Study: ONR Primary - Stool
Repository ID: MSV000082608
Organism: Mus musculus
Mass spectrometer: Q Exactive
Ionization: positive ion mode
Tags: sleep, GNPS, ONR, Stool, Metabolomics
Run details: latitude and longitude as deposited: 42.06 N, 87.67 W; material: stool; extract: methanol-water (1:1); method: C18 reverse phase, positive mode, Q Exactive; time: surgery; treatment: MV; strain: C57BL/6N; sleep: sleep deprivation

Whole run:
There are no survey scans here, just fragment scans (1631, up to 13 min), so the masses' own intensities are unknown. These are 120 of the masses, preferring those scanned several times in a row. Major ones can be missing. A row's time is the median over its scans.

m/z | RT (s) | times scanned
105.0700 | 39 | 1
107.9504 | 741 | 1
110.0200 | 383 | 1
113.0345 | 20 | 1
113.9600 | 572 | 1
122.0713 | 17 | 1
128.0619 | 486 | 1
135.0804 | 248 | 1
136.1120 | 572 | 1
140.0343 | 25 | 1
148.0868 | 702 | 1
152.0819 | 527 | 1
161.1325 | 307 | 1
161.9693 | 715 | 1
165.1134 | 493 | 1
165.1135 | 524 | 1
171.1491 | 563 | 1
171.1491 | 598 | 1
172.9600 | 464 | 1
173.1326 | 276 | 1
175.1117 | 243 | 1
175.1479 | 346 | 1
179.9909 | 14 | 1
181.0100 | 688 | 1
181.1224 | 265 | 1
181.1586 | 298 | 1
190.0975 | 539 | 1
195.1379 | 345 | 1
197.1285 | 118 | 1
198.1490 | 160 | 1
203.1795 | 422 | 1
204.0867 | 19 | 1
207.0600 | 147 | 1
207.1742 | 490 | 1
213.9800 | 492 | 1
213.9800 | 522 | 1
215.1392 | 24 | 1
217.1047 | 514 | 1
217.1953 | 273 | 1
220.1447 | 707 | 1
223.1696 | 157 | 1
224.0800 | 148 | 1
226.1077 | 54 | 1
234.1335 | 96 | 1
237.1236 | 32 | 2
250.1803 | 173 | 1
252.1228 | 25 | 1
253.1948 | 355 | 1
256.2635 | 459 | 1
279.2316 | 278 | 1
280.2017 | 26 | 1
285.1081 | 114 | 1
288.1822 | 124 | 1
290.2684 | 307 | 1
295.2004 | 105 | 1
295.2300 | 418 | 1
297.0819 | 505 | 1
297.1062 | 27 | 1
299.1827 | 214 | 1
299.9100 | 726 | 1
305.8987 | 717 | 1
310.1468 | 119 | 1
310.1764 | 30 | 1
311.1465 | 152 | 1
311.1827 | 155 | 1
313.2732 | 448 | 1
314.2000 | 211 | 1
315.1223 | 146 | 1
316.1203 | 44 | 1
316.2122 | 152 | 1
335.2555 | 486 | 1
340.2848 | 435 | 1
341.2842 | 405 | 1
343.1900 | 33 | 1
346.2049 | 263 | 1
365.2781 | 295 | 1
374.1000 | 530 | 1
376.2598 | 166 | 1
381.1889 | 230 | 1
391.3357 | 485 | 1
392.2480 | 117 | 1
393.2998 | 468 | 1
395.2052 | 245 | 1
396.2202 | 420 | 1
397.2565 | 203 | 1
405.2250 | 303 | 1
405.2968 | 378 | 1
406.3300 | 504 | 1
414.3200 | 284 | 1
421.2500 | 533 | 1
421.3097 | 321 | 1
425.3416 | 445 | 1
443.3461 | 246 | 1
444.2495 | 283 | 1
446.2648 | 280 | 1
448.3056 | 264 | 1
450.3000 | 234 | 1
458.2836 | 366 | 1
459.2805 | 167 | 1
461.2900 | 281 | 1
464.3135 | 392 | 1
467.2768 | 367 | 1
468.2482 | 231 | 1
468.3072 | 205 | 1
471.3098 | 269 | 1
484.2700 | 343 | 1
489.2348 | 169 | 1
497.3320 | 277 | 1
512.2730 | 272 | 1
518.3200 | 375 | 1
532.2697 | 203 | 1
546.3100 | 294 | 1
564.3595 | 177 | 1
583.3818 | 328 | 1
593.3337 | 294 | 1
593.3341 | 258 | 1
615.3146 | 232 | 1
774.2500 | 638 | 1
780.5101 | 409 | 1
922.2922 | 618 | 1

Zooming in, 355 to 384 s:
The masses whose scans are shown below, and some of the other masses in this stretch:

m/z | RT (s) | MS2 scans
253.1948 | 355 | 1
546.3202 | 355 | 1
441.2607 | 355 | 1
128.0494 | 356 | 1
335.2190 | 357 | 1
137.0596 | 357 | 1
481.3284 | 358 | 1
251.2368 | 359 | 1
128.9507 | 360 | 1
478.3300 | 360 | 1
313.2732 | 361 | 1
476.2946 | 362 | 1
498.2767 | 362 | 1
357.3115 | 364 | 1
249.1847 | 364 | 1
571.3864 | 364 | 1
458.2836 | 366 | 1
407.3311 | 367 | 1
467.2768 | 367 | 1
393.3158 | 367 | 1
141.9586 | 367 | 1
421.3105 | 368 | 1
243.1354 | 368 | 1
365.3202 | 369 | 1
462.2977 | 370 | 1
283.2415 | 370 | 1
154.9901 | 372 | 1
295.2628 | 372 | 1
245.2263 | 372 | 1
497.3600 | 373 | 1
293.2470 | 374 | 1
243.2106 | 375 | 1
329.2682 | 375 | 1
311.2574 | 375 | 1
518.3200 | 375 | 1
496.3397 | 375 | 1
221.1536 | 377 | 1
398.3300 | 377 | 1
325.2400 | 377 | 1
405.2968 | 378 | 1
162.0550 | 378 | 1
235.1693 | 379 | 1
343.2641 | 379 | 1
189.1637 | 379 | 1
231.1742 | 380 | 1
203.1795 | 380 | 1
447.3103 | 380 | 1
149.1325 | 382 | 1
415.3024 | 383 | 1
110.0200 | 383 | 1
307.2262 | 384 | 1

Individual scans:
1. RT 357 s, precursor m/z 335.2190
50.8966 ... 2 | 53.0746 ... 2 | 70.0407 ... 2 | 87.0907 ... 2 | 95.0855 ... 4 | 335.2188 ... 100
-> Best ion formula, uncertain: C18H32NaO4+. Confidence 0.52.
Peak formulas, by exact mass: 335.2188: precursor; 95.0855: C7H11+

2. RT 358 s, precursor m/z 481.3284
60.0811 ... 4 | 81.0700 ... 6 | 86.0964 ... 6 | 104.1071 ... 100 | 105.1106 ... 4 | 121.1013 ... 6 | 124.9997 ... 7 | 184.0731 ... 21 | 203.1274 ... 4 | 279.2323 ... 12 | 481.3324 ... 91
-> Low-mass fragments fit 121.1013 C9H13+, 104.1071 C5H14NO+, 86.0964 C5H12N+, 81.0700 C6H9+. Often a marker: 104.1071 (choline); isomers are possible. Formula: undetermined. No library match.

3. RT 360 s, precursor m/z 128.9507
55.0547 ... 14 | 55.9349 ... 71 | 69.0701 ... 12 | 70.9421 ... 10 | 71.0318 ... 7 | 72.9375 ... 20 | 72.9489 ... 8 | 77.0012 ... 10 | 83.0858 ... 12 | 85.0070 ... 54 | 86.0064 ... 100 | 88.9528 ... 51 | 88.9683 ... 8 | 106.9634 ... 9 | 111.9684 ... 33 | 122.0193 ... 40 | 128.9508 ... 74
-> Reads as inorganic or metal-containing ion. Confidence 0.80.

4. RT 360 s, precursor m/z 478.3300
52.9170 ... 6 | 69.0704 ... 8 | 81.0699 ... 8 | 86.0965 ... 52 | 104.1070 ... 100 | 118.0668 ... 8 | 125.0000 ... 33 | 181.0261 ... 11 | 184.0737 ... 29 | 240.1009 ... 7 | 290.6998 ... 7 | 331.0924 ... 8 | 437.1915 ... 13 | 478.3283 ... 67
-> C24H49NO6P+; most likely C24H48NO6P as [M+H]+. No structure assigned. Confidence 0.91. Class: Glycerophospholipids.
Peak formulas, by exact mass: 478.3283: precursor; 184.0737: C5H15NO4P+; 181.0261: C5H10O5P+; 125.0000: C2H6O4P+; 104.1070: C5H14NO+; 86.0965: C5H12N+; 81.0699: C6H9+; 69.0704: C5H9+

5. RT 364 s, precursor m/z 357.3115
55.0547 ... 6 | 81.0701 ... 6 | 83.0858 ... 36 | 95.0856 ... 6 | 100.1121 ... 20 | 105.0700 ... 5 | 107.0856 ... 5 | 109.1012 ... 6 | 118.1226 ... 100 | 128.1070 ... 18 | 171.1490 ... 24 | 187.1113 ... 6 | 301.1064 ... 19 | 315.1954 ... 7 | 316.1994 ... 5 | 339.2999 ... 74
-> Ion formula C20H41N2O3+; adduct and structure open. Confidence 0.99.
Peak formulas, by exact mass: 339.2999: C20H39N2O2+ (loss of H2O); 187.1113: C13H15O+; 171.1490: C9H19N2O+; 128.1070: C7H14NO+; 118.1226: C6H16NO+; 109.1012: C8H13+; 107.0856: C8H11+; 105.0700: C8H9+; 100.1121: C6H14N+; 95.0856: C7H11+; 83.0858: C6H11+; 81.0701: C6H9+; 55.0547: C4H7+

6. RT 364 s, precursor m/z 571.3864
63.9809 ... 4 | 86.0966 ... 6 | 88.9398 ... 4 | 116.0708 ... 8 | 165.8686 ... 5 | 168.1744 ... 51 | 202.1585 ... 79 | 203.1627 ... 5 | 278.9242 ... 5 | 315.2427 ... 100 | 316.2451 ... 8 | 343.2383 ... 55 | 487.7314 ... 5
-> Low-mass fragments fit 168.1744 C11H22N+, 116.0708 C5H10NO2+, 86.0966 C5H12N+. Formula: undetermined. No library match.

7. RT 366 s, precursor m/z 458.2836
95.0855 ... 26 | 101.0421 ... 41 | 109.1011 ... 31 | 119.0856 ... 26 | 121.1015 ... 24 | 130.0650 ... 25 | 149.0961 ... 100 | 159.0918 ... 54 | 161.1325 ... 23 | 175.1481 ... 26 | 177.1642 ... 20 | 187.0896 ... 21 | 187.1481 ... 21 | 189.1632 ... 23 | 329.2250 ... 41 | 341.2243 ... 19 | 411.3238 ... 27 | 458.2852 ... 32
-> Best ion formula, uncertain: C26H40N3O2S+. Another ion of the same compound would help confirm this. Confidence 0.79.
Peak formulas, by exact mass: 458.2852: precursor; 329.2250: C17H33N2O2S+; 189.1632: C14H21+; 187.1481: C14H19+; 187.0896: C8H15N2OS+; 177.1642: C13H21+; 175.1481: C13H19+; 161.1325: C12H17+; 159.0918: C10H11N2+; 149.0961: C10H13O+; 130.0650: C9H8N+; 121.1015: C9H13+; 119.0856: C9H11+; 109.1011: C8H13+; 101.0421: C5H9S+; 95.0855: C7H11+

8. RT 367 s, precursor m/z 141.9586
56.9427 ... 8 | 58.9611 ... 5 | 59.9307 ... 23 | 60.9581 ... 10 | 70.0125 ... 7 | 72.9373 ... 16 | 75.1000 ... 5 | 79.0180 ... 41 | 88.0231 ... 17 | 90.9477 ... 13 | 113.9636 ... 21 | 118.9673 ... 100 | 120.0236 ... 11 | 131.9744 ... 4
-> Reads as inorganic or metal-containing ion. Confidence 0.80.

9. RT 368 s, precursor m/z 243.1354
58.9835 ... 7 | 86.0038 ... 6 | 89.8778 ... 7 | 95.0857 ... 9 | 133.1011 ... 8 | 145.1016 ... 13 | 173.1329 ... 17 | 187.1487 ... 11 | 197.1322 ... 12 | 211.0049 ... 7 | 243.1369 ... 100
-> Best ion formula, uncertain: C14H20NaO2+. This scan alone may not settle the call. Confidence 0.75.
Peak formulas, by exact mass: 243.1369: precursor; 173.1329: C13H17+ (loss of CH3NaO2); 145.1016: C11H13+ (loss of C3H7NaO2); 133.1011: C10H13+; 95.0857: C7H11+
Structure candidates for C14H20O2 [M+Na]+, most likely first: 2-Phenylethyl hexanoate, CCCCCC(=O)OCCc1ccccc1 (0.15); other (0.85)

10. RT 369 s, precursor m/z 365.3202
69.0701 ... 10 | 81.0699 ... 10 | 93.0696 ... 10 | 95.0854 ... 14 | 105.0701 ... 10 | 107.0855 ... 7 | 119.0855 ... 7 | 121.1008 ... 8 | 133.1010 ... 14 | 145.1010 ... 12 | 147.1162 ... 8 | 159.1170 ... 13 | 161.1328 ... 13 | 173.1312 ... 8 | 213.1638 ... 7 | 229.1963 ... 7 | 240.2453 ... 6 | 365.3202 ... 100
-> Best ion formula, uncertain: C27H41+. Confidence 0.75. Class: Steroids and steroid derivatives.
Peak formulas, by exact mass: 365.3202: precursor; 213.1638: C16H21+; 161.1328: C12H17+; 159.1170: C12H15+; 147.1162: C11H15+; 145.1010: C11H13+; 133.1010: C10H13+; 121.1008: C9H13+; 119.0855: C9H11+; 107.0855: C8H11+; 105.0701: C8H9+; 95.0854: C7H11+; 93.0696: C7H9+; 81.0699: C6H9+; 69.0701: C5H9+
Structure candidates for C27H44O2 [M+H-2H2O]+, most likely first: CC(C=O)CCCC(C)C1CCC2C3=CCC4CC(O)CCC4(C)C3CCC21C (0.11); 24-oxocholesterol (LMST01010133), CC(C)C(=O)CCC(C)C1CCC2C3CC=C4CC(O)CCC4(C)C3CCC12C (0.09); 22-ketocholesterol, CC(C)CCC(=O)C(C)C1CCC2C3CC=C4CC(O)CCC4(C)C3CCC12C (0.07); 9,10-Secocholesta-5(10),6,8-triene-3,25-diol, CC1=C(C=CC2=CCCC3(C)C2CCC3C(C)CCCC(C)(C)O)C(O)CCC1 (0.06); CC(CCCC1(O)CC1)C1CCC2C3CC=C4CC(O)CCC4(C)C3CCC12C (0.04); other (0.63)

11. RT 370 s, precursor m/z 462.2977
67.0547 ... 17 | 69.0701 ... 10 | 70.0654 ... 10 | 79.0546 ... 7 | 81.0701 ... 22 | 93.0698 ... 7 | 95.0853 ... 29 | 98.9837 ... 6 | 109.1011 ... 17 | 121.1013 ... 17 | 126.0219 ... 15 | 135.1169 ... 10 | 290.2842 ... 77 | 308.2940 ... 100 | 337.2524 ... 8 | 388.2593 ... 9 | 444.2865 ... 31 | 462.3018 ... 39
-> Likely the lipid LPE O-18:3 (C23H44NO6P, [M+H]+). Confidence 0.82.
Peak formulas, by exact mass: 462.3018: precursor; 444.2865: C23H43NO5P+ (loss of H2O); 308.2940: C20H38NO+; 290.2842: C20H36N+; 135.1169: C10H15+; 121.1013: C9H13+; 109.1011: C8H13+; 98.9837: H4O4P+; 95.0853: C7H11+; 93.0698: C7H9+; 81.0701: C6H9+; 79.0546: C6H7+; 70.0654: C4H8N+; 69.0701: C5H9+; 67.0547: C5H7+

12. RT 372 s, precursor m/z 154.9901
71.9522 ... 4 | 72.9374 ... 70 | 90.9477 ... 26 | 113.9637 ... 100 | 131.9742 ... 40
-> Reads as inorganic or metal-containing ion. Confidence 0.80.

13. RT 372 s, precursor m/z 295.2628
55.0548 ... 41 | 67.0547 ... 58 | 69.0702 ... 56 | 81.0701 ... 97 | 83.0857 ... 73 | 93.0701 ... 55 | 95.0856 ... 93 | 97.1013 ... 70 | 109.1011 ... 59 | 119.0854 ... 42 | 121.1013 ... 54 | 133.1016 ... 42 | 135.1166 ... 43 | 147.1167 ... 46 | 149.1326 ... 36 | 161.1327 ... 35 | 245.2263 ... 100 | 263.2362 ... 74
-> A weak lead: FA 18:1;O methyl ester, C19H36O3, [M+H-H2O]+. Confidence 0.66.
Peak formulas, by exact mass: 263.2362: C18H31O+ (loss of CH4O); 245.2263: C18H29+; 161.1327: C12H17+; 149.1326: C11H17+; 147.1167: C11H15+; 135.1166: C10H15+; 133.1016: C10H13+; 121.1013: C9H13+; 119.0854: C9H11+; 109.1011: C8H13+; 97.1013: C7H13+; 95.0856: C7H11+; 93.0701: C7H9+; 83.0857: C6H11+; 81.0701: C6H9+; 69.0702: C5H9+; 67.0547: C5H7+; 55.0548: C4H7+

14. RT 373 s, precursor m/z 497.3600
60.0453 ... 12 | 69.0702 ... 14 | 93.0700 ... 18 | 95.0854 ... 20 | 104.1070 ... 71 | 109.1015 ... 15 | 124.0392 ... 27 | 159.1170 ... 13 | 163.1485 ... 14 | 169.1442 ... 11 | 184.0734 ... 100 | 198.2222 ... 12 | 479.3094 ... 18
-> Low-mass fragments fit 169.1442 C8H17N4+, 163.1485 C12H19+, 159.1170 C12H15+, 124.0392 C6H6NO2+, 109.1015 C8H13+, 104.1070 C5H14NO+, 95.0854 C7H11+, 93.0700 C7H9+, 69.0702 C5H9+. Often a marker: 104.1070 (choline); isomers are possible. Formula: undetermined. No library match.

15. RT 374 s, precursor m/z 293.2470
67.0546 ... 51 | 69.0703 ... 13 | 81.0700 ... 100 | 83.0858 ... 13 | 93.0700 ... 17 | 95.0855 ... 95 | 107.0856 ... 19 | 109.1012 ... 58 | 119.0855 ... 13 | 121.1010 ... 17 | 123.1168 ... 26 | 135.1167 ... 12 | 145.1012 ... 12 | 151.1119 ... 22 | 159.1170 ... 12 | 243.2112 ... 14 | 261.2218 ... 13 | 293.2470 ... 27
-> A weak lead: FA 18:3 methyl ester, C19H32O2, [M+H]+. Confidence 0.84.
Peak formulas, by exact mass: 293.2470: precursor; 261.2218: C18H29O+ (loss of CH4O); 243.2112: C18H27+; 159.1170: C12H15+; 151.1119: C10H15O+; 145.1012: C11H13+; 135.1167: C10H15+; 123.1168: C9H15+; 121.1010: C9H13+; 119.0855: C9H11+; 109.1012: C8H13+; 107.0856: C8H11+; 95.0855: C7H11+; 93.0700: C7H9+; 83.0858: C6H11+; 81.0700: C6H9+; 69.0703: C5H9+; 67.0546: C5H7+

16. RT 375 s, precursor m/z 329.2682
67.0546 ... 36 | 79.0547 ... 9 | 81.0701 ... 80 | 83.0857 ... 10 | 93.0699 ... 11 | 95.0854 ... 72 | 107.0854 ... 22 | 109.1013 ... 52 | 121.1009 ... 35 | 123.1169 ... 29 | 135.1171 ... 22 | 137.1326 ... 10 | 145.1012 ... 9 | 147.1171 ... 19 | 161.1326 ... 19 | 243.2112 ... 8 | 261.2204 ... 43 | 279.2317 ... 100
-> Level 3: related to FA 18:1;O2, with +CH2 (+14.0157 Da). So [M+H]+ of C19H36O4. The scaffold is a hypothesis.
Peak formulas, by exact mass: 279.2317: C18H31O2+; 261.2204: C18H29O+; 243.2112: C18H27+; 161.1326: C12H17+; 147.1171: C11H15+; 145.1012: C11H13+; 137.1326: C10H17+; 135.1171: C10H15+; 123.1169: C9H15+; 121.1009: C9H13+; 109.1013: C8H13+; 107.0854: C8H11+; 95.0854: C7H11+; 93.0699: C7H9+; 83.0857: C6H11+; 81.0701: C6H9+; 79.0547: C6H7+; 67.0546: C5H7+

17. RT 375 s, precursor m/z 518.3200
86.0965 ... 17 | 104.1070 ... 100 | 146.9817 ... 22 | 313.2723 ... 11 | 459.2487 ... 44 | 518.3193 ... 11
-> LPC 16:0, C24H50NO7P, [M+Na]+ (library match). Class: lysophosphatidylcholine.
Peak formulas, by exact mass: 518.3193: precursor; 459.2487: C21H41NaO7P+ (loss of C3H9N); 146.9817: C2H5NaO4P+; 104.1070: C5H14NO+; 86.0965: C5H12N+

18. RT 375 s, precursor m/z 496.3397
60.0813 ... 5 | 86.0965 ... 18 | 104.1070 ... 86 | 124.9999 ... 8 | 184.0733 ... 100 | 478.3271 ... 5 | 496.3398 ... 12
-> Elutes with scan 17, and together they fit one molecule, C24H50NO7P, as [M+Na]+ there and [M+H]+ here. LPC 16:0, C24H50NO7P, [M+H]+; lysophosphatidylcholine by its class-specific fragments.
Peak formulas, by exact mass: 496.3398: precursor; 184.0733: C5H15NO4P+; 124.9999: C2H6O4P+; 104.1070: C5H14NO+; 86.0965: C5H12N+; 60.0813: C3H10N+

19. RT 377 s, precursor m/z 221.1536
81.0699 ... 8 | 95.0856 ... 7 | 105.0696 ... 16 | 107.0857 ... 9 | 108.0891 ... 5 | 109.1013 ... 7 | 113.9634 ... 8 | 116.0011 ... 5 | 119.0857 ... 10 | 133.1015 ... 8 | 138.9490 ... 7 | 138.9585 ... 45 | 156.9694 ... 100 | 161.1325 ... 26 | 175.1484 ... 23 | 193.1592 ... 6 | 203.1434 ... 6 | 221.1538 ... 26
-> Best ion formula, uncertain: C14H21O2+. Much of the strong signal is not assigned to this ion.

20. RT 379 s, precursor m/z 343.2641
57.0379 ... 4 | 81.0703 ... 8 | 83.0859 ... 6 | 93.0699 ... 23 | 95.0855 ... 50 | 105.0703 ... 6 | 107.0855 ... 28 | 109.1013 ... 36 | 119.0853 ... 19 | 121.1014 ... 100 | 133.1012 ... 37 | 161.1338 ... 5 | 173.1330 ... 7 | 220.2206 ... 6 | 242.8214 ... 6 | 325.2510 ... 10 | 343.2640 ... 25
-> Best ion formula, uncertain: C23H35O2+. Confidence 0.69.
Peak formulas, by exact mass: 343.2640: precursor; 173.1330: C13H17+; 133.1012: C10H13+; 121.1014: C9H13+; 119.0853: C9H11+; 109.1013: C8H13+; 107.0855: C8H11+; 105.0703: C8H9+; 95.0855: C7H11+; 93.0699: C7H9+; 83.0859: C6H11+; 81.0703: C6H9+
Structure candidates for C23H34O2 [M+H]+, most likely first: C=C1C=C2C(C)CC3C(CCC4(C)C3CCC4(O)C(C)=O)C2(C)CC1 (0.07); C=C1C(=CC=C2CCCC3(C)C2CCC3C(C)C=O)CC(O)CC1C (0.06); C=CC1=CCC2C3CCC4CC(OC(C)=O)CCC4(C)C3CCC12C (0.04); other (0.83)

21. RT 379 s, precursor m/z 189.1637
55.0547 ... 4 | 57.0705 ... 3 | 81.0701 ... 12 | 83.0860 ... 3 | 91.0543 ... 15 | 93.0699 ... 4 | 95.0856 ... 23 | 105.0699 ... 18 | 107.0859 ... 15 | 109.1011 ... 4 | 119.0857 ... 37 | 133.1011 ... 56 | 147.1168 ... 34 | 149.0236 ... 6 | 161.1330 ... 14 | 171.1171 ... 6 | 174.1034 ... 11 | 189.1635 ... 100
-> Ion formula C14H21+; adduct and structure open. Confidence 1.00.
Peak formulas, by exact mass: 189.1635: precursor; 161.1330: C12H17+ (loss of C2H4); 147.1168: C11H15+ (loss of C3H6); 133.1011: C10H13+ (loss of C4H8); 119.0857: C9H11+ (loss of C5H10); 109.1011: C8H13+ (loss of C6H8); 107.0859: C8H11+ (loss of C6H10); 105.0699: C8H9+ (loss of C6H12); 95.0856: C7H11+ (loss of C7H10); 93.0699: C7H9+ (loss of C7H12); 91.0543: C7H7+ (loss of C7H14); 83.0860: C6H11+; 81.0701: C6H9+; 57.0705: C4H9+; 55.0547: C4H7+

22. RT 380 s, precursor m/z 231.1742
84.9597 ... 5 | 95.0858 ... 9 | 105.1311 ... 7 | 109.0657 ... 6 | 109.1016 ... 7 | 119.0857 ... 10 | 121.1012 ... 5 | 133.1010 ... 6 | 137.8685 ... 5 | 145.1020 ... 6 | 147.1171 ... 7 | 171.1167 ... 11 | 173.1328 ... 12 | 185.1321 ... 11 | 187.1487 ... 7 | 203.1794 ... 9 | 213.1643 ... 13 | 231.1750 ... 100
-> Ion formula C16H23O+; adduct and structure open. Confidence 0.98.
Peak formulas, by exact mass: 231.1750: precursor; 213.1643: C16H21+ (loss of H2O); 203.1794: C15H23+ (loss of CO); 187.1487: C14H19+ (loss of C2H4O); 185.1321: C14H17+ (loss of C2H6O); 173.1328: C13H17+ (loss of C3H6O); 171.1167: C13H15+ (loss of C3H8O); 147.1171: C11H15+ (loss of C5H8O); 145.1020: C11H13+ (loss of C5H10O); 133.1010: C10H13+ (loss of C6H10O); 121.1012: C9H13+; 119.0857: C9H11+; 109.1016: C8H13+; 109.0657: C7H9O+; 95.0858: C7H11+
Structure candidates for C16H22O [M+H]+, most likely first: CC(=CC=O)C1=CC2=C(CCCC2(C)C)CC1 (0.22); CC(=CC=O)C1=CC2=C(C)CCCC2(C)CC1 (0.07); other (0.71)

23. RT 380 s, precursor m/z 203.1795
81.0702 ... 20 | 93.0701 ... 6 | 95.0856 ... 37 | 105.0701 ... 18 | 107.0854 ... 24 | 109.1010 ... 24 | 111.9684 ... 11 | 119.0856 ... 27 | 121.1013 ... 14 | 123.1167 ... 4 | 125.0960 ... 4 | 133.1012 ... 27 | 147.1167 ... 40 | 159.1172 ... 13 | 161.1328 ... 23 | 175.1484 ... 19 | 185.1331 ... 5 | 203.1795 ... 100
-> Ion formula C15H23+; adduct and structure open. Confidence 1.00.
Peak formulas, by exact mass: 203.1795: precursor; 175.1484: C13H19+ (loss of C2H4); 161.1328: C12H17+ (loss of C3H6); 159.1172: C12H15+ (loss of C3H8); 147.1167: C11H15+ (loss of C4H8); 133.1012: C10H13+ (loss of C5H10); 123.1167: C9H15+ (loss of C6H8); 121.1013: C9H13+ (loss of C6H10); 119.0856: C9H11+ (loss of C6H12); 109.1010: C8H13+ (loss of C7H10); 107.0854: C8H11+ (loss of C7H12); 105.0701: C8H9+ (loss of C7H14); 95.0856: C7H11+; 93.0701: C7H9+; 81.0702: C6H9+

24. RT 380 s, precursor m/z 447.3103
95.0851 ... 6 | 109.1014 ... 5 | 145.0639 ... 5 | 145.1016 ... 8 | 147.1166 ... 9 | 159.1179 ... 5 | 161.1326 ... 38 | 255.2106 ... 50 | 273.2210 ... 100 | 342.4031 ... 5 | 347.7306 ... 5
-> Ion formula C27H43O5+; adduct and structure open. Confidence 0.99.
Peak formulas, by exact mass: 273.2210: C19H29O+; 255.2106: C19H27+; 161.1326: C12H17+; 147.1166: C11H15+; 145.1016: C11H13+; 145.0639: C10H9O+; 109.1014: C8H13+; 95.0851: C7H11+

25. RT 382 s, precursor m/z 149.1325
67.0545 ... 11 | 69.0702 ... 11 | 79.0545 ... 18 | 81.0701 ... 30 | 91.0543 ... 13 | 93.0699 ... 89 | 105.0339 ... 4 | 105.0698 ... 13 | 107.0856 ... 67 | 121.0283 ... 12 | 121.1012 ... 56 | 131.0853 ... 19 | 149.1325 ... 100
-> Ion formula C11H17+; adduct and structure open. Confidence 1.00.
Peak formulas, by exact mass: 149.1325: precursor; 121.1012: C9H13+ (loss of C2H4); 107.0856: C8H11+ (loss of C3H6); 105.0698: C8H9+ (loss of C3H8); 93.0699: C7H9+ (loss of C4H8); 91.0543: C7H7+ (loss of C4H10); 81.0701: C6H9+ (loss of C5H8); 79.0545: C6H7+ (loss of C5H10); 69.0702: C5H9+ (loss of C6H8); 67.0545: C5H7+ (loss of C6H10)

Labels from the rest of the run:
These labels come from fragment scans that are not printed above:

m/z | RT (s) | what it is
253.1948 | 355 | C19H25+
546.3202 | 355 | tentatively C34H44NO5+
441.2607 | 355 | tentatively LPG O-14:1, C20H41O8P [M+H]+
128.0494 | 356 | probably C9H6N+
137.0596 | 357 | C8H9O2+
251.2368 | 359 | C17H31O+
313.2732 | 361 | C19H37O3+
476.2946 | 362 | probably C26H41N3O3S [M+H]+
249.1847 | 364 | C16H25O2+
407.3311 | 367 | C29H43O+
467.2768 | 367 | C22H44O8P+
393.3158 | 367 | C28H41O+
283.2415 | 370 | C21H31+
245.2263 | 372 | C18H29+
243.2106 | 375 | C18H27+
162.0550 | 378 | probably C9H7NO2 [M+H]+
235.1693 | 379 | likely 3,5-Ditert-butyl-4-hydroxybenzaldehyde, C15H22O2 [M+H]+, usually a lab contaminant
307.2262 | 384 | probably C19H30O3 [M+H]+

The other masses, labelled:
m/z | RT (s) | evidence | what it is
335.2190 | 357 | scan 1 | tentatively C18H32NaO4+
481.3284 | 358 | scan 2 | not assigned
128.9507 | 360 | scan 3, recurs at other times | probably an inorganic or metal-containing ion (perhaps background, or a peak's tail)
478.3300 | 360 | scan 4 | probably C24H48NO6P [M+H]+
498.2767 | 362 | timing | probably [M+Na]+ of the molecule that gives 476.2946 (C26H41N3O3S)
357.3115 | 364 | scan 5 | C20H41N2O3+
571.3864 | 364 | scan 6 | not assigned
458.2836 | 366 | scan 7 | tentatively C26H40N3O2S+
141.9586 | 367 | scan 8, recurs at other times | probably an inorganic or metal-containing ion (perhaps background, or a peak's tail)
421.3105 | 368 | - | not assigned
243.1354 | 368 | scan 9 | tentatively C14H20NaO2+
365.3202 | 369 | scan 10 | tentatively C27H41+
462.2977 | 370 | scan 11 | likely LPE O-18:3, C23H44NO6P [M+H]+
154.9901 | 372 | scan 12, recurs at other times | probably an inorganic or metal-containing ion (perhaps background, or a peak's tail)
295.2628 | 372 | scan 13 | tentatively FA 18:1;O methyl ester, C19H36O3 [M+H-H2O]+
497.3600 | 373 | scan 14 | not assigned
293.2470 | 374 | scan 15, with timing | tentatively FA 18:3 methyl ester, C19H32O2 [M+H]+, though it may just be [M+H-2H2O]+ of the molecule that gives 329.2682 (C19H36O4)
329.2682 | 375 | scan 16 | probably C19H36O4 [M+H]+
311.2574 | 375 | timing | probably [M+H-H2O]+ of the molecule that gives 329.2682 (C19H36O4)
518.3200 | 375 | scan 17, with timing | probably [M+Na]+ of the molecule that gives 496.3397 (LPC 16:0)
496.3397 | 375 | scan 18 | LPC 16:0, C24H50NO7P [M+H]+
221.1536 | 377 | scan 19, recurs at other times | tentatively C14H21O2+ (the spectrum may be mixed) (perhaps background, or a peak's tail)
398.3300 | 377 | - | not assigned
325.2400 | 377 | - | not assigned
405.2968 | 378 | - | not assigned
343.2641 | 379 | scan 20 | tentatively C23H35O2+
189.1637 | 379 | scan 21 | C14H21+
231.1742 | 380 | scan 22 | C16H23O+
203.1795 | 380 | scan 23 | C15H23+
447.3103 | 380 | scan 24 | C27H43O5+
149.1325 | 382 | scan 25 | C11H17+
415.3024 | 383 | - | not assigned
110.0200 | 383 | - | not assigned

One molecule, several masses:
- At 362 s, 2 masses probably come from one molecule, C26H41N3O3S: 476.2946 [M+H]+ and 498.2767 [M+Na]+.
- At 375 s, 2 masses probably come from one molecule, C19H36O4: 329.2682 [M+H]+ and 311.2574 [M+H-H2O]+.
- At 375 s, 2 masses probably come from one molecule, LPC 16:0 (C24H50NO7P): 496.3397 [M+H]+ and 518.3200 [M+Na]+.